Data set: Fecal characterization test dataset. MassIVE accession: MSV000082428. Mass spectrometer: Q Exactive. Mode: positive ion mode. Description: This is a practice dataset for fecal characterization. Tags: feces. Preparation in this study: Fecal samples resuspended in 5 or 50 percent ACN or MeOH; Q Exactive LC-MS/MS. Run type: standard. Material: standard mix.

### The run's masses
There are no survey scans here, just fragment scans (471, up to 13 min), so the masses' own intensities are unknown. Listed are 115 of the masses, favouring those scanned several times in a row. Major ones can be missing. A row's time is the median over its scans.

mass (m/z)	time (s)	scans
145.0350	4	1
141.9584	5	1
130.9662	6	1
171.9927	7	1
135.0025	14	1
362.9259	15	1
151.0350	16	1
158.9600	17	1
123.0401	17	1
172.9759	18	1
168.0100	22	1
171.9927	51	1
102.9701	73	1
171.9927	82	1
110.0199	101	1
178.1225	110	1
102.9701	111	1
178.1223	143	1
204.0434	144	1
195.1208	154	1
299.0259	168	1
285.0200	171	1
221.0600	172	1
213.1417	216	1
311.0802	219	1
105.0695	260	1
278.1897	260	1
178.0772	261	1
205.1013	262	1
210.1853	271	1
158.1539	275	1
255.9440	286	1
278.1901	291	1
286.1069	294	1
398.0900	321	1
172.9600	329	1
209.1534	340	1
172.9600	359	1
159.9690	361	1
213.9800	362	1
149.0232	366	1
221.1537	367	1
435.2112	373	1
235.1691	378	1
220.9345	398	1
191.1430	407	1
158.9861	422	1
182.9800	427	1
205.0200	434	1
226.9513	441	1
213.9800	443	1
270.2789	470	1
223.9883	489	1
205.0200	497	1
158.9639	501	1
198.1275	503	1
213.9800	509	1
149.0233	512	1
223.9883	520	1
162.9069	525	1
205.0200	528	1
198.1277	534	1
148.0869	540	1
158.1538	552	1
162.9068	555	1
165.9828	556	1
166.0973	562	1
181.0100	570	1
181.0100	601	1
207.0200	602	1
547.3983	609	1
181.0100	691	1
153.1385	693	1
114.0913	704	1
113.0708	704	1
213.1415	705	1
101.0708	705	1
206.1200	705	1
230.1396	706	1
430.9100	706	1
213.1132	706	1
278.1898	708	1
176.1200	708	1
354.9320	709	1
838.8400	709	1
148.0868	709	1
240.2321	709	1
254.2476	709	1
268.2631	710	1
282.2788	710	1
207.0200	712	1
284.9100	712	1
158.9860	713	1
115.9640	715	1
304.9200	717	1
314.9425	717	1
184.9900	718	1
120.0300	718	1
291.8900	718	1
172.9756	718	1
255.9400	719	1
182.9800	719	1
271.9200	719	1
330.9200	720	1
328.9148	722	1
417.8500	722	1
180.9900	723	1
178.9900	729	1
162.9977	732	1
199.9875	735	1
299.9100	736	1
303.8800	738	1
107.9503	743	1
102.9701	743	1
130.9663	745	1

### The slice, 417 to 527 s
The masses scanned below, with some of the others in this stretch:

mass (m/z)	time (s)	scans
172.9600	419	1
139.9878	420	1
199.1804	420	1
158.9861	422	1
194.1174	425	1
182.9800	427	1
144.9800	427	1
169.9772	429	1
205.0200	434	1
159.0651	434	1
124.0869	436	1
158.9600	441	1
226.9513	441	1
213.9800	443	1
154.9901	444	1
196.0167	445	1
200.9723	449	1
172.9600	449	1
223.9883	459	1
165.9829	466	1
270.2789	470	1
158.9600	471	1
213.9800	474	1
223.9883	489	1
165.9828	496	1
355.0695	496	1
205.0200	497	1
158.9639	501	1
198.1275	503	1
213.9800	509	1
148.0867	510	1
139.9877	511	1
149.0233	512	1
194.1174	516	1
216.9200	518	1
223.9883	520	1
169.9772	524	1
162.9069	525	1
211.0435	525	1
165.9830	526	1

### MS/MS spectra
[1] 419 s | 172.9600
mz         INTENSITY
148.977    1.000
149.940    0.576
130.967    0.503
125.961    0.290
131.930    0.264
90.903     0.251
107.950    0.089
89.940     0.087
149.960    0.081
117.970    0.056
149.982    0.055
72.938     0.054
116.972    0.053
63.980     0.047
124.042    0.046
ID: Likely inorganic or metal-containing ion. (p = 0.80)

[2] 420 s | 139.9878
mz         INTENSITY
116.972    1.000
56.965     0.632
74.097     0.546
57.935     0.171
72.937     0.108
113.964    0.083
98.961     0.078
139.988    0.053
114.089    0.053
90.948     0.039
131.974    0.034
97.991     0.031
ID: Likely inorganic or metal-containing ion. (p = 0.80)

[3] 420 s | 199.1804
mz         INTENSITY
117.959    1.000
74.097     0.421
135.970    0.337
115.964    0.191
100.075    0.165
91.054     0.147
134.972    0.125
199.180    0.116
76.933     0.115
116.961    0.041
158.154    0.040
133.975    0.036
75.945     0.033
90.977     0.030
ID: Likely formula C11H22N2O ([M+H]+, ion C11H23N2O+). Much of the strong signal is not assigned to this ion.

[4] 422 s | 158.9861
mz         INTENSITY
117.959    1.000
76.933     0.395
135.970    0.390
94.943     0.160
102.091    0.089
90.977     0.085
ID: Likely inorganic or metal-containing ion. (p = 0.80)

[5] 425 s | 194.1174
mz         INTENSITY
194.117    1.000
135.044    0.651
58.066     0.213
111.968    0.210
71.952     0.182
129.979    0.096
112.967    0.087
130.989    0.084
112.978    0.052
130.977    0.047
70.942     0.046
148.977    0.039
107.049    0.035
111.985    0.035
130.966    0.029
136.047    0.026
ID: Likely formula C11H16NO2 ([M]+, ion C11H16NO2+). (p = 0.74).
Ranked candidates for C11H16NO2 [M]+: (4-carboxyphenyl)methyl-trimethylazanium, C[N+](C)(C)Cc1ccc(C(=O)O)cc1 (0.46) | none of these (0.54)
Assigned peaks: 58.066 C3H8N+ | 107.049 C7H7O+ | 135.044 C8H7O2+ | 194.117 C11H16NO2+ precursor

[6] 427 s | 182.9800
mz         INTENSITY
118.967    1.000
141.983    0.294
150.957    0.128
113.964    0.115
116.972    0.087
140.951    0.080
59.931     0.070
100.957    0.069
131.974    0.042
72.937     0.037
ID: Likely inorganic or metal-containing ion. (p = 0.80)

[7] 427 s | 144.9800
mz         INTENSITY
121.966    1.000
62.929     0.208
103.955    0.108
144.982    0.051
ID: Likely inorganic or metal-containing ion. (p = 0.80)

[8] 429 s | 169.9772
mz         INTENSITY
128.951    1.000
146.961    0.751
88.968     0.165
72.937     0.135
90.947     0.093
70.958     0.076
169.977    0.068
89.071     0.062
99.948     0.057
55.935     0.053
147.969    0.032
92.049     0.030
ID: Likely inorganic or metal-containing ion. (p = 0.80)

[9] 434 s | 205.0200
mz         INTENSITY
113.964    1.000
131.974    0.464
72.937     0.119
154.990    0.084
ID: Likely inorganic or metal-containing ion. (p = 0.80)

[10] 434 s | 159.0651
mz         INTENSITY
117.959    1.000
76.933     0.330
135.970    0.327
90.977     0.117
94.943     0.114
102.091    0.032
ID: Likely inorganic or metal-containing ion. (p = 0.80)

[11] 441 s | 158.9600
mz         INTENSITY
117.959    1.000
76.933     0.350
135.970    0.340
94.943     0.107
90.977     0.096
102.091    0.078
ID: Likely inorganic or metal-containing ion. (p = 0.80)

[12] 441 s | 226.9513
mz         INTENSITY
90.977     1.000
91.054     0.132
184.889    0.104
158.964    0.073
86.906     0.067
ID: Likely salt cluster ion. (p = 0.65)

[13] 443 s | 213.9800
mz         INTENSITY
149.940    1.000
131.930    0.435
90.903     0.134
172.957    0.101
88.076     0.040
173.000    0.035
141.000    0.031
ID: Likely inorganic or metal-containing ion. (p = 0.80)

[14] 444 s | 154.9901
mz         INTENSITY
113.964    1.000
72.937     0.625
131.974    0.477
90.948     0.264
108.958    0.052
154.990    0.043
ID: Likely inorganic or metal-containing ion. (p = 0.80)

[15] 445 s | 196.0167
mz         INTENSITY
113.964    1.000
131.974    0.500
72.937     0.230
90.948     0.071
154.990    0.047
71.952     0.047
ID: Likely inorganic or metal-containing ion. (p = 0.80)

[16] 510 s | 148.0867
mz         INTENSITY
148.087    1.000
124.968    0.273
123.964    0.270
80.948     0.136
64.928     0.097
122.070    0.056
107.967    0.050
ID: Best ion formula, uncertain: C8H10N3+.

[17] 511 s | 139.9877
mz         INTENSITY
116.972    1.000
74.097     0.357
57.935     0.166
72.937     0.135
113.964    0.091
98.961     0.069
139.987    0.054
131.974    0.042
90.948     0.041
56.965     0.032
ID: Likely inorganic or metal-containing ion. A better scan would help confirm this. (p = 0.78)

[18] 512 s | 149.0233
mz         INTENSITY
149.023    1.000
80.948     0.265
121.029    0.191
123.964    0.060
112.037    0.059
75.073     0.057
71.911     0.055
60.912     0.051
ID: Best ion formula, uncertain: C8H5O3+.

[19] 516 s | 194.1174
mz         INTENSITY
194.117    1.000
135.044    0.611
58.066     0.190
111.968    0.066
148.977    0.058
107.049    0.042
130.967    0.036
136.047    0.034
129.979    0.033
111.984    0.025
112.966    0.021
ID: The ion is C11H16NO2+. A better scan would help confirm this. (p = 0.97).
Ranked candidates for C11H16NO2 [M]+: (4-carboxyphenyl)methyl-trimethylazanium, C[N+](C)(C)Cc1ccc(C(=O)O)cc1 (0.47) | none of these (0.53)
Assigned peaks: 58.066 C3H8N+ | 107.049 C7H7O+ | 135.044 C8H7O2+ | 194.117 C11H16NO2+ precursor

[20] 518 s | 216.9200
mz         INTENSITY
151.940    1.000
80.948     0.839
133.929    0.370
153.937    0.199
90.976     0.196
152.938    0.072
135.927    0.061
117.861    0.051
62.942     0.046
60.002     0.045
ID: Likely inorganic or metal-containing ion. (p = 0.80)

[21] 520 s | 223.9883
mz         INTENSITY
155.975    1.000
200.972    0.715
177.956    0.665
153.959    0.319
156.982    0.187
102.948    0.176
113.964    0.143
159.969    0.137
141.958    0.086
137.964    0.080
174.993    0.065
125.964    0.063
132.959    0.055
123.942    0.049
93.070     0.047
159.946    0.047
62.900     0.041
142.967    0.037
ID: Likely inorganic or metal-containing ion. (p = 0.80)

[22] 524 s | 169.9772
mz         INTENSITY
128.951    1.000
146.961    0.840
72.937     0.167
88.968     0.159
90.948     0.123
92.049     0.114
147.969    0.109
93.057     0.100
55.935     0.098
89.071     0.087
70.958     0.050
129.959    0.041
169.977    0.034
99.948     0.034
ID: Likely inorganic or metal-containing ion. (p = 0.80)

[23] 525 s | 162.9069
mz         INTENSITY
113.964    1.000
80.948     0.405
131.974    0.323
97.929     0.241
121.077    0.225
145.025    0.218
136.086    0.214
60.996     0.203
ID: Likely inorganic or metal-containing ion. A better scan would help confirm this. (p = 0.78)

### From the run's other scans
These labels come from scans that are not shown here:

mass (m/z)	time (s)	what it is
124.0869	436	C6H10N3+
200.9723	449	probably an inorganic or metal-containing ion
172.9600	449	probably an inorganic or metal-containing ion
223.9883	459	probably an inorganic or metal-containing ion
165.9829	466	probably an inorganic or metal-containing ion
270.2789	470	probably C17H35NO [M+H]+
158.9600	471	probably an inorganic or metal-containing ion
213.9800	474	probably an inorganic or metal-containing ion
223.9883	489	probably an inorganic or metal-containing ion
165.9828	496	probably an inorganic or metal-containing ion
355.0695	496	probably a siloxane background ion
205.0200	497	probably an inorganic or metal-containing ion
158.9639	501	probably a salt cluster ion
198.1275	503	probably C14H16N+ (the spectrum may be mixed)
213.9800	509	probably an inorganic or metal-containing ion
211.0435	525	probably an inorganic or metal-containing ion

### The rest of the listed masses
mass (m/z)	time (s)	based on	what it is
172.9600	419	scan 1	probably an inorganic or metal-containing ion
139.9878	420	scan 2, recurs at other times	probably an inorganic or metal-containing ion (perhaps background, or a peak's tail)
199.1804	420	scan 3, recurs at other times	probably C11H22N2O [M+H]+ (the spectrum may be mixed) (perhaps background, or a peak's tail)
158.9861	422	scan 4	probably an inorganic or metal-containing ion
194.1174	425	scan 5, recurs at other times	probably C11H16NO2 [M]+ (perhaps background, or a peak's tail)
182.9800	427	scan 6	probably an inorganic or metal-containing ion
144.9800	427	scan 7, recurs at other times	probably an inorganic or metal-containing ion (perhaps background, or a peak's tail)
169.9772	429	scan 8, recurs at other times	probably an inorganic or metal-containing ion (perhaps background, or a peak's tail)
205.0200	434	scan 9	probably an inorganic or metal-containing ion
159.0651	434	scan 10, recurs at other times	probably an inorganic or metal-containing ion (perhaps background, or a peak's tail)
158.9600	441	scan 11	probably an inorganic or metal-containing ion
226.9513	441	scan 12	probably a salt cluster ion
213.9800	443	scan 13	probably an inorganic or metal-containing ion
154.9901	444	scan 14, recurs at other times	probably an inorganic or metal-containing ion (perhaps background, or a peak's tail)
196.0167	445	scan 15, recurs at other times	probably an inorganic or metal-containing ion (perhaps background, or a peak's tail)
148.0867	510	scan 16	tentatively C8H10N3+
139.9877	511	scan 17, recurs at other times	probably an inorganic or metal-containing ion (perhaps background, or a peak's tail)
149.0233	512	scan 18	tentatively C8H5O3+
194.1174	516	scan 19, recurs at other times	probably C11H16NO2+ (perhaps background, or a peak's tail)
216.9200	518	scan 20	probably an inorganic or metal-containing ion
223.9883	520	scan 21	probably an inorganic or metal-containing ion
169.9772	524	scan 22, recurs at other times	probably an inorganic or metal-containing ion (perhaps background, or a peak's tail)
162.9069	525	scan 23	probably an inorganic or metal-containing ion
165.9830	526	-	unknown